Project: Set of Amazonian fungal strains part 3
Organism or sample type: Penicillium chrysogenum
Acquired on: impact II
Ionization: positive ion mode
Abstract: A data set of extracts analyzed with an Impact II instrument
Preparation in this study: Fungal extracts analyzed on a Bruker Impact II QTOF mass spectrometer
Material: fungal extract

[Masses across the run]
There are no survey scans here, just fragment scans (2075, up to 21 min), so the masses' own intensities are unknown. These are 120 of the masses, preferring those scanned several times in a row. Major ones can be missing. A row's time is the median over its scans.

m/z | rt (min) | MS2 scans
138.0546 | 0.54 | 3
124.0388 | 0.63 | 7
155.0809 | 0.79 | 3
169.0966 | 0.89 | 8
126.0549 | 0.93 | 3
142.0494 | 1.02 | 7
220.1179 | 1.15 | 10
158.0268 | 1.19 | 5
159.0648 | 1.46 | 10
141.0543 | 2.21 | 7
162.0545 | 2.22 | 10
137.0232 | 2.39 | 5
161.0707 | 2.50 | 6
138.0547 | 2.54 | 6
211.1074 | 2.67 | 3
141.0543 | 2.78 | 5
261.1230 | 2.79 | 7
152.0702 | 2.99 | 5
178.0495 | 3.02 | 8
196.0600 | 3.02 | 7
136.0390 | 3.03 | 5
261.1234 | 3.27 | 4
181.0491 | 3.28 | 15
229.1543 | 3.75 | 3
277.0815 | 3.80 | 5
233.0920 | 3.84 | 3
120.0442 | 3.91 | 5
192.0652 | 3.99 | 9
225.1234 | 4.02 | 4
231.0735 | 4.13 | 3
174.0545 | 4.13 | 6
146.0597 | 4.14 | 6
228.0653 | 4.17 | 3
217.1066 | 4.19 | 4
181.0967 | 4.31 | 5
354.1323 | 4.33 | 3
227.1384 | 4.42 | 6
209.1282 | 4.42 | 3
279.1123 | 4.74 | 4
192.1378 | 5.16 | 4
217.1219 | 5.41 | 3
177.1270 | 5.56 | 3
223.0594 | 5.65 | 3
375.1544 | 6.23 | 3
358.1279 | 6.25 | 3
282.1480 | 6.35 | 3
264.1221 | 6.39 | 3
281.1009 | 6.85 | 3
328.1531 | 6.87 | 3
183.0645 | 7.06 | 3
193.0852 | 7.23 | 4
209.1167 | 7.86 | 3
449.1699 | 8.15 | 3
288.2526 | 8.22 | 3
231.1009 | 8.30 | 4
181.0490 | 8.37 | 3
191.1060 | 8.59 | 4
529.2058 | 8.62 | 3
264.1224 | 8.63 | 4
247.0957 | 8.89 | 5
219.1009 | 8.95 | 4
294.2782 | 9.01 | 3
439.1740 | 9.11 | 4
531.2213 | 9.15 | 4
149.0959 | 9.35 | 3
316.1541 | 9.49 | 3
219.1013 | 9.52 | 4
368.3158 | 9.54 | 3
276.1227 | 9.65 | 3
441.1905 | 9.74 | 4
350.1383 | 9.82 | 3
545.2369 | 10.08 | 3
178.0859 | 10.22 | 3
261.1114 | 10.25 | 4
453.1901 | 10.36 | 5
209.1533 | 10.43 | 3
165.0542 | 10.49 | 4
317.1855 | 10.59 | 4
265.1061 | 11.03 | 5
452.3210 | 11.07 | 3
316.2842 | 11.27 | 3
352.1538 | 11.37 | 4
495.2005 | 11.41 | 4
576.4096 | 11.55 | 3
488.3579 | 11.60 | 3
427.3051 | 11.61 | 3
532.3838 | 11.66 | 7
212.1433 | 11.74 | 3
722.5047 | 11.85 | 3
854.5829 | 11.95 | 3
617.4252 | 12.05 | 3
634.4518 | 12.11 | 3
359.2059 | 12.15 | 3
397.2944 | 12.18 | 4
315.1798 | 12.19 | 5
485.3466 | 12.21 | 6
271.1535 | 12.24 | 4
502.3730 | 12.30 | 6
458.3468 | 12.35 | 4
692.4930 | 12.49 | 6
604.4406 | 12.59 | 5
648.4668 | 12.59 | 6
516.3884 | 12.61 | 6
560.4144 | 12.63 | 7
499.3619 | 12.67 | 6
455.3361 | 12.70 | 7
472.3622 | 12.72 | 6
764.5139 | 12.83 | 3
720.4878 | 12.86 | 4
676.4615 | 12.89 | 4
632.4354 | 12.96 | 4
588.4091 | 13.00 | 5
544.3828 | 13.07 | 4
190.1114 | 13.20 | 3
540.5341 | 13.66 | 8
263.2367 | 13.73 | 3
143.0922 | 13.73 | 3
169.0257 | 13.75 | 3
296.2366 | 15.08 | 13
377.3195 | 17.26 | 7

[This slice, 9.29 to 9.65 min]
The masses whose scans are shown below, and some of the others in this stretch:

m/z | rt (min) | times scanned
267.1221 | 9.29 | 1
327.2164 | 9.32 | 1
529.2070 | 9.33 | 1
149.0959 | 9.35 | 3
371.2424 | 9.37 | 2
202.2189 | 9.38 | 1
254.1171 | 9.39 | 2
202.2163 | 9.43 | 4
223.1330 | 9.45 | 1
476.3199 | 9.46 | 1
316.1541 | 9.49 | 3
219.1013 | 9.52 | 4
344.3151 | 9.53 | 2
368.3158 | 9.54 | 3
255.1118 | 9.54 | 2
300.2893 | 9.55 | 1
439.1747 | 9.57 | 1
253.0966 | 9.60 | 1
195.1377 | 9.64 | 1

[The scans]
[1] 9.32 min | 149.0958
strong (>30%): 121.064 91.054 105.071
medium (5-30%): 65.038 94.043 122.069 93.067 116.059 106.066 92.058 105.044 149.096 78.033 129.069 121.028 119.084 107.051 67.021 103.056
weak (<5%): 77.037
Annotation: The ion is C10H13O+. This scan alone may not settle the call.
Candidates for C10H12O [M+H]+, with the chance of each:
  Anethole, CC=Cc1ccc(OC)cc1 23%
  other 77%
Annotated peaks:
  149.096 C10H13O+ (precursor)
  121.064 C8H9O+ loss of C2H4
  91.054 C7H7+ loss of C3H6O
  65.038 C5H5+ loss of C5H8O

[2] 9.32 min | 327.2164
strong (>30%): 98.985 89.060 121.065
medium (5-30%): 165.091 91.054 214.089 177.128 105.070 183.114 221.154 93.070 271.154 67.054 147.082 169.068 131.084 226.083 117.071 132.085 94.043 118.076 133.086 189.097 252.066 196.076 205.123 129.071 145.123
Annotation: By mass alone: 145.123 C8H17O2+, 129.071 C10H9+, 117.071 C9H9+, 105.070 C8H9+, 93.070 C7H9+, 91.054 C7H7+, 89.060 C4H9O2+, 67.054 C5H7+. Often a marker: 91.054 (benzyl or tropylium), 89.060 (polyethylene glycol unit); isomers are possible.

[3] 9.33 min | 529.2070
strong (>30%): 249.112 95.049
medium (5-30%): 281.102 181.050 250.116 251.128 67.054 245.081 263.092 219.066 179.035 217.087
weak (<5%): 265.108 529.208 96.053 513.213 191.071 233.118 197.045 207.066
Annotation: Ion C28H33O10+, likely [M+H]+ of C28H32O10; structure open. Likely class: Organooxygen compounds.
Annotated peaks:
  529.208 C28H33O10+ (precursor)
  281.102 C14H17O6+
  265.108 C14H17O5+
  263.092 C14H15O5+
  251.128 C14H19O4+
  249.112 C14H17O4+
  245.081 C14H13O4+
  219.066 C12H11O4+
  217.087 C13H13O3+
  181.050 C9H9O4+
  179.035 C9H7O4+
  95.049 C6H7O+
  67.054 C5H7+

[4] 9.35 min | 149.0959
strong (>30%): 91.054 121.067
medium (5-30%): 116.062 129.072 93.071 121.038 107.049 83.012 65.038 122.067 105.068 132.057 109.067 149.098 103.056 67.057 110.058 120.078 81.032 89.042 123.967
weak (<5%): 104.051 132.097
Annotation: The ion is C10H13O+.
Candidates for C10H12O [M+H]+, with the chance of each:
  Anethole, CC=Cc1ccc(OC)cc1 25%
  other 75%
Annotated peaks:
  149.098 C10H13O+ (precursor)
  116.062 C9H8+•
  107.049 C7H7O+ loss of C3H6
  93.071 C7H9+ loss of C3H4O
  91.054 C7H7+ loss of C3H6O
  65.038 C5H5+ loss of C5H8O

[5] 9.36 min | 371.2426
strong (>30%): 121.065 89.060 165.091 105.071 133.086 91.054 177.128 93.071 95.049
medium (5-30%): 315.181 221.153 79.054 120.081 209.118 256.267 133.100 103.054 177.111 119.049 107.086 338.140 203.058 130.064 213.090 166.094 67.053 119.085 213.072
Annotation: Losses from the precursor: C4H8 to 315.181. Formula candidates: C20H35O6+, score 0.56. Top candidate: [M+H]+ of C20H34O6. If C20H35O6+: assigned ions: 315.181 C16H27O6+, 221.153 C14H21O2+, 209.118 C12H17O3+, 177.128 C12H17O+, 177.111 C8H17O4+, 165.091 C10H13O2+, 133.100 C10H13+, 133.086 C6H13O3+, 121.065 C8H9O+, 119.085 C9H11+, 119.049 C8H7O+, 107.086 C8H11+, 105.071 C8H9+, 103.054 C8H7+, 95.049 C6H7O+, 91.054 C7H7+, 89.060 C4H9O2+, 79.054 C6H7+.

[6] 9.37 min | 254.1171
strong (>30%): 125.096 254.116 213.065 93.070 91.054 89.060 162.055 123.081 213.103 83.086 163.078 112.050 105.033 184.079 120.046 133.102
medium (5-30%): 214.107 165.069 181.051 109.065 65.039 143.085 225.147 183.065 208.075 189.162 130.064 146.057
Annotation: Losses from the precursor: C2H6O to 208.075. By mass alone: 143.085 C11H11+, 133.102 C10H13+, 125.096 C8H13O+, 123.081 C8H11O+, 109.065 C7H9O+, 93.070 C7H9+, 91.054 C7H7+, 89.060 C4H9O2+, 83.086 C6H11+, 65.039 C5H5+. Often a marker: 91.054 (benzyl or tropylium), 89.060 (polyethylene glycol unit); isomers are possible.

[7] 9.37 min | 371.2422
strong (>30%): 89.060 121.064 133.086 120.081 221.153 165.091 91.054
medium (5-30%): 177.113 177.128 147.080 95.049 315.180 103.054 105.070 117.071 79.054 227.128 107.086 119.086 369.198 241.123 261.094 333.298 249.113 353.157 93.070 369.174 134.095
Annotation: Losses from the precursor: C4H8 to 315.180. Formula candidates: C20H35O6+, score 0.74. Top candidate: [M+H]+ of C20H34O6. If C20H35O6+: assigned ions: 315.180 C16H27O6+, 227.128 C12H19O4+, 221.153 C14H21O2+, 177.128 C12H17O+, 177.113 C8H17O4+, 165.091 C10H13O2+, 147.080 C10H11O+, 133.086 C6H13O3+, 121.064 C8H9O+, 119.086 C9H11+, 117.071 C9H9+, 107.086 C8H11+, 105.070 C8H9+, 103.054 C8H7+, 95.049 C6H7O+, 93.070 C7H9+, 91.054 C7H7+, 89.060 C4H9O2+, 79.054 C6H7+.

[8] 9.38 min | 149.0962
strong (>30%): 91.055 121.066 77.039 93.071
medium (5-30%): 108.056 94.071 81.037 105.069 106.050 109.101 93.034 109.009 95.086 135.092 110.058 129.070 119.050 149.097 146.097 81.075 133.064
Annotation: Ion C10H13O+, likely [M+H]+ of C10H12O; structure open.
Candidates for C10H12O [M+H]+, with the chance of each:
  Anethole, CC=Cc1ccc(OC)cc1 21%
  2-Allyl-6-methylphenol, C=CCc1cccc(C)c1O 4%
  other 75%
Annotated peaks:
  149.097 C10H13O+ (precursor)
  119.050 C8H7O+ loss of C2H6
  108.056 C7H8O+•
  105.069 C8H9+ loss of C2H4O
  95.086 C7H11+ loss of C3H2O
  93.071 C7H9+ loss of C3H4O
  93.034 C6H5O+ loss of C4H8
  91.055 C7H7+ loss of C3H6O
  77.039 C6H5+ loss of C4H8O

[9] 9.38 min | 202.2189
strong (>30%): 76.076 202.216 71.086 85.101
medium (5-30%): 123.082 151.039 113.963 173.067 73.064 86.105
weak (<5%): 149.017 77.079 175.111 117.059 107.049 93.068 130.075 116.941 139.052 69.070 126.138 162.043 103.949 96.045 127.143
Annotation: By mass alone: 76.076 C3H10NO+.

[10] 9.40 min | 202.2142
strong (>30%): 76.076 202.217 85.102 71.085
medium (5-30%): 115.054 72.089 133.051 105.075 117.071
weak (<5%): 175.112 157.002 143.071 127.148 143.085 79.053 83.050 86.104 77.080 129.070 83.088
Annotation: Ion C12H28NO+, likely [M+H]+ of C12H27NO; structure open.
Annotated peaks:
  202.217 C12H28NO+ (precursor)
  127.148 C9H19+ loss of C3H9NO
  85.102 C6H13+ loss of C6H15NO
  76.076 C3H10NO+ loss of C9H18
  71.085 C5H11+ loss of C7H17NO

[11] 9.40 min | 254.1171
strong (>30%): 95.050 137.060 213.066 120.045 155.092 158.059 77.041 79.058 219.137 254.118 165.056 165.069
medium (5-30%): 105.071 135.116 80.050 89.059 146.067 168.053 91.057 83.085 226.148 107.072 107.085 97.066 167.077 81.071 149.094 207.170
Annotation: By mass alone: 107.085 C8H11+, 95.050 C6H7O+, 89.059 C4H9O2+, 83.085 C6H11+, 80.050 C5H6N+. Often a marker: 89.059 (polyethylene glycol unit); isomers are possible.

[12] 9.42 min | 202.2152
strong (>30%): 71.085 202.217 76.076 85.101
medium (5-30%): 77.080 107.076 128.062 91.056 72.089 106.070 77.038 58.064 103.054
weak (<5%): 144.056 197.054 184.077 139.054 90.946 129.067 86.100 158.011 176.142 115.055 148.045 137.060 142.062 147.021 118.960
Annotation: Ion C12H28NO+, likely [M+H]+ of C12H27NO; structure open. This scan alone may not settle the call.
Annotated peaks:
  202.217 C12H28NO+ (precursor)
  85.101 C6H13+ loss of C6H15NO
  76.076 C3H10NO+ loss of C9H18
  71.085 C5H11+ loss of C7H17NO

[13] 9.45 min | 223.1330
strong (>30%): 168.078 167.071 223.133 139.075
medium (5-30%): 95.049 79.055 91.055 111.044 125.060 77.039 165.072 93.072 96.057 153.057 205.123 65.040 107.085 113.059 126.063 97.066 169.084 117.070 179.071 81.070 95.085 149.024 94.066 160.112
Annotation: The ion is C13H19O3+.
Annotated peaks:
  223.133 C13H19O3+ (precursor)
  205.123 C13H17O2+ loss of H2O
  179.071 C10H11O3+ loss of C3H8
  168.078 C9H12O3+•
  167.071 C9H11O3+ loss of C4H8
  139.075 C8H11O2+ loss of C5H8O
  125.060 C7H9O2+ loss of C6H10O
  117.070 C9H9+ loss of C4H10O3
  113.059 C6H9O2+ loss of C7H10O
  111.044 C6H7O2+ loss of C7H12O
  107.085 C8H11+ loss of C5H8O3
  97.066 C6H9O+ loss of C7H10O2
  95.085 C7H11+ loss of C6H8O3
  95.049 C6H7O+ loss of C7H12O2
  91.055 C7H7+ loss of C6H12O3
  81.070 C6H9+ loss of C7H10O3
  79.055 C6H7+ loss of C7H12O3
  77.039 C6H5+ loss of C7H14O3

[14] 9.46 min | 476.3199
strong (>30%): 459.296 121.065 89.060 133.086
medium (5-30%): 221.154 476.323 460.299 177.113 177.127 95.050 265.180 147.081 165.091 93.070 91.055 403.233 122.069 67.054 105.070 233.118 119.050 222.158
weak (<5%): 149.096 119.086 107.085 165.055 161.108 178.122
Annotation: Losses from the precursor: NH3 to 459.296. Formula candidates: C24H46NO8+, score 0.87. Top candidate: [M+NH4]+ of C24H42O8. If C24H46NO8+: fragment formulas: 459.296 C24H43O8+, 403.233 C20H35O8+, 233.118 C14H17O3+, 221.154 C14H21O2+, 178.122 C11H16NO+, 177.127 C12H17O+, 177.113 C8H17O4+, 165.091 C10H13O2+, 165.055 C9H9O3+, 149.096 C10H13O+, 147.081 C10H11O+, 133.086 C6H13O3+, 121.065 C8H9O+, 119.086 C9H11+, 119.050 C8H7O+, 107.085 C8H11+, 105.070 C8H9+, 95.050 C6H7O+, 93.070 C7H9+, 91.055 C7H7+, 89.060 C4H9O2+, 67.054 C5H7+.

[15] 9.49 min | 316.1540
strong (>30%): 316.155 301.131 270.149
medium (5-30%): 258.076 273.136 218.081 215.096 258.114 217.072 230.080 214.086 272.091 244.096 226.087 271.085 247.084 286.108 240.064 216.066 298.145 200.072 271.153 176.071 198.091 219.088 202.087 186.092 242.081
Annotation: Ion C18H22NO4+, likely [M+H]+ of C18H21NO4; structure open.
Annotated peaks:
  316.155 C18H22NO4+ (precursor)
  301.131 C17H19NO4+•
  298.145 C18H20NO3+ loss of H2O
  286.108 C16H16NO4+ loss of C2H6
  273.136 C16H19NO3+•
  272.091 C15H14NO4+ loss of C3H8
  270.149 C17H20NO2+ loss of CH2O2
  258.114 C15H16NO3+ loss of C3H6O
  258.076 C14H12NO4+ loss of C4H10
  247.084 C13H13NO4+•
  244.096 C14H14NO3+ loss of C4H8O
  242.081 C14H12NO3+ loss of C4H10O
  230.080 C13H12NO3+ loss of C5H10O
  226.087 C14H12NO2+ loss of C4H10O2
  218.081 C12H12NO3+ loss of C6H10O
  216.066 C12H10NO3+ loss of C6H12O
  214.086 C13H12NO2+ loss of C5H10O2
  202.087 C12H12NO2+ loss of C6H10O2
  200.072 C12H10NO2+ loss of C6H12O2
  198.091 C13H12NO+ loss of C5H10O3
  186.092 C12H12NO+ loss of C6H10O3
  176.071 C10H10NO2+ loss of C8H12O2

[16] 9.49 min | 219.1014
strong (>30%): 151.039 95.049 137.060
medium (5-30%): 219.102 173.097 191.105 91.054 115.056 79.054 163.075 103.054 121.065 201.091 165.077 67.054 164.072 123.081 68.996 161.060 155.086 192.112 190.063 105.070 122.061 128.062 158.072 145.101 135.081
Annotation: The ion is C13H15O3+.
Annotated peaks:
  219.102 C13H15O3+ (precursor)
  201.091 C13H13O2+ loss of H2O
  190.063 C11H10O3+•
  173.097 C12H13O+ loss of CH2O2
  163.075 C10H11O2+ loss of C3H4O
  161.060 C10H9O2+ loss of C3H6O
  155.086 C12H11+ loss of CH2O2 + H2O
  151.039 C8H7O3+ loss of C5H8
  145.101 C11H13+ loss of C2H2O3
  137.060 C8H9O2+ loss of C5H6O
  135.081 C9H11O+ loss of C4H4O2
  123.081 C8H11O+ loss of C5H4O2
  121.065 C8H9O+ loss of C5H6O2
  105.070 C8H9+ loss of C5H6O3
  103.054 C8H7+ loss of C5H8O3
  95.049 C6H7O+ loss of C7H8O2
  91.054 C7H7+ loss of C6H8O3
  79.054 C6H7+ loss of C7H8O3
  68.996 C3HO2+ loss of C10H14O
  67.054 C5H7+ loss of C8H8O3

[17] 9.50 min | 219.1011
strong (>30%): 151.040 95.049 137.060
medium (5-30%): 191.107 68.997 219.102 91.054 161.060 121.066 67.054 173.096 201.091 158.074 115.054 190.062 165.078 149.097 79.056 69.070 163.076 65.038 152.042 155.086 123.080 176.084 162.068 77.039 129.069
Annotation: The ion is C13H15O3+.
Annotated peaks:
  219.102 C13H15O3+ (precursor)
  201.091 C13H13O2+ loss of H2O
  191.107 C12H15O2+ loss of CO
  190.062 C11H10O3+•
  173.096 C12H13O+ loss of CH2O2
  163.076 C10H11O2+ loss of C3H4O
  161.060 C10H9O2+ loss of C3H6O
  158.074 C11H10O+•
  155.086 C12H11+ loss of CH2O2 + H2O
  151.040 C8H7O3+ loss of C5H8
  149.097 C10H13O+ loss of C3H2O2
  137.060 C8H9O2+ loss of C5H6O
  123.080 C8H11O+ loss of C5H4O2
  121.066 C8H9O+ loss of C5H6O2
  115.054 C9H7+ loss of C4H8O3
  95.049 C6H7O+ loss of C7H8O2
  91.054 C7H7+ loss of C6H8O3
  77.039 C6H5+ loss of C7H10O3
  69.070 C5H9+ loss of C8H6O3
  68.997 C3HO2+ loss of C10H14O
  67.054 C5H7+ loss of C8H8O3
  65.038 C5H5+ loss of C8H10O3

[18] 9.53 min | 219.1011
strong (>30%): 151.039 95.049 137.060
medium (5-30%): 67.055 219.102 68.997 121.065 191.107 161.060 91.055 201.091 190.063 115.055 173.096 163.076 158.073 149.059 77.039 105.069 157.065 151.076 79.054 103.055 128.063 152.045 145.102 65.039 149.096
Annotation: The ion is C13H15O3+.
Annotated peaks:
  219.102 C13H15O3+ (precursor)
  201.091 C13H13O2+ loss of H2O
  191.107 C12H15O2+ loss of CO
  190.063 C11H10O3+•
  173.096 C12H13O+ loss of CH2O2
  163.076 C10H11O2+ loss of C3H4O
  161.060 C10H9O2+ loss of C3H6O
  158.073 C11H10O+•
  157.065 C11H9O+ loss of C2H6O2
  151.076 C9H11O2+ loss of C4H4O
  151.039 C8H7O3+ loss of C5H8
  149.096 C10H13O+ loss of C3H2O2
  149.059 C9H9O2+ loss of C4H6O
  145.102 C11H13+ loss of C2H2O3
  137.060 C8H9O2+ loss of C5H6O
  121.065 C8H9O+ loss of C5H6O2
  115.055 C9H7+ loss of C4H8O3
  105.069 C8H9+ loss of C5H6O3
  103.055 C8H7+ loss of C5H8O3
  95.049 C6H7O+ loss of C7H8O2
  91.055 C7H7+ loss of C6H8O3
  79.054 C6H7+ loss of C7H8O3
  77.039 C6H5+ loss of C7H10O3
  68.997 C3HO2+ loss of C10H14O
  67.055 C5H7+ loss of C8H8O3
  65.039 C5H5+ loss of C8H10O3

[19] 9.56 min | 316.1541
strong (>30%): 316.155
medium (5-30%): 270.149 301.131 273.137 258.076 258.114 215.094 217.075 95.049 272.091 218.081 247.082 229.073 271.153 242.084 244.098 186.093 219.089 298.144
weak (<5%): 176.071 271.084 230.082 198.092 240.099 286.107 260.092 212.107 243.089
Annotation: Ion C18H22NO4+, likely [M+H]+ of C18H21NO4; structure open.
Annotated peaks:
  316.155 C18H22NO4+ (precursor)
  301.131 C17H19NO4+•
  298.144 C18H20NO3+ loss of H2O
  286.107 C16H16NO4+ loss of C2H6
  273.137 C16H19NO3+•
  272.091 C15H14NO4+ loss of C3H8
  270.149 C17H20NO2+ loss of CH2O2
  260.092 C14H14NO4+ loss of C4H8
  258.076 C14H12NO4+ loss of C4H10
  244.098 C14H14NO3+ loss of C4H8O
  243.089 C14H13NO3+•
  230.082 C13H12NO3+ loss of C5H10O
  229.073 C13H11NO3+•
  219.089 C12H13NO3+•
  218.081 C12H12NO3+ loss of C6H10O
  217.075 C12H11NO3+•
  215.094 C13H13NO2+•
  212.107 C14H14NO+ loss of C4H8O3
  198.092 C13H12NO+ loss of C5H10O3
  176.071 C10H10NO2+ loss of C8H12O2
  95.049 C6H7O+

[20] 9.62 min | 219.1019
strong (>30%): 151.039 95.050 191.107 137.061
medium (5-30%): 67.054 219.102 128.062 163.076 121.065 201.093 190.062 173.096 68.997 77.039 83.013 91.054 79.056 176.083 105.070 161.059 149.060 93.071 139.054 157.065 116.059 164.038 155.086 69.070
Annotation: Ion C13H15O3+, likely [M+H]+ of C13H14O3; structure open.
Annotated peaks:
  219.102 C13H15O3+ (precursor)
  191.107 C12H15O2+ loss of CO
  190.062 C11H10O3+•
  176.083 C11H12O2+•
  173.096 C12H13O+ loss of CH2O2
  163.076 C10H11O2+ loss of C3H4O
  161.059 C10H9O2+ loss of C3H6O
  157.065 C11H9O+ loss of C2H6O2
  155.086 C12H11+ loss of CH2O2 + H2O
  151.039 C8H7O3+ loss of C5H8
  149.060 C9H9O2+ loss of C4H6O
  139.054 C11H7+
  137.061 C8H9O2+ loss of C5H6O
  128.062 C10H8+•
  121.065 C8H9O+ loss of C5H6O2
  105.070 C8H9+ loss of C5H6O3
  95.050 C6H7O+ loss of C7H8O2
  93.071 C7H9+ loss of C6H6O3
  91.054 C7H7+ loss of C6H8O3
  83.013 C4H3O2+ loss of C9H12O
  77.039 C6H5+ loss of C7H10O3
  69.070 C5H9+ loss of C8H6O3
  68.997 C3HO2+ loss of C10H14O
  67.054 C5H7+ loss of C8H8O3

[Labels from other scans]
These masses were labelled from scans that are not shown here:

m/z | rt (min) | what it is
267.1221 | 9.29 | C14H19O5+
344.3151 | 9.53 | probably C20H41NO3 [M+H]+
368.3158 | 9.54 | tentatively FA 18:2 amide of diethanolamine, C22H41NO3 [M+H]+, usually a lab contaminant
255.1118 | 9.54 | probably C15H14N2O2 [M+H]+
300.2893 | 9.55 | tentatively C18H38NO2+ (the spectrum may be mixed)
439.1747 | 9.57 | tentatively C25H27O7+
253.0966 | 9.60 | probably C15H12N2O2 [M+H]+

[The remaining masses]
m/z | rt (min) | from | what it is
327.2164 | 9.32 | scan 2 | unassigned
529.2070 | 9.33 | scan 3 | probably C28H32O10 [M+H]+
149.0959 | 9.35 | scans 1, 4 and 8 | probably C10H12O [M+H]+
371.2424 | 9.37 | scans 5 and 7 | unassigned
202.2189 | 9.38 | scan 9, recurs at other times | unassigned (perhaps background, or a peak's tail)
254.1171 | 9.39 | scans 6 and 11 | unassigned
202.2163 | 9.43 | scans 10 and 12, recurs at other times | probably C12H27NO [M+H]+ (perhaps background, or a peak's tail)
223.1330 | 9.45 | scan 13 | C13H19O3+
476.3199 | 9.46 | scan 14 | unassigned
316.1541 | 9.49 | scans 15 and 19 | probably C18H21NO4 [M+H]+
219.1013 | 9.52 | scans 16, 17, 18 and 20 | probably C13H14O3 [M+H]+
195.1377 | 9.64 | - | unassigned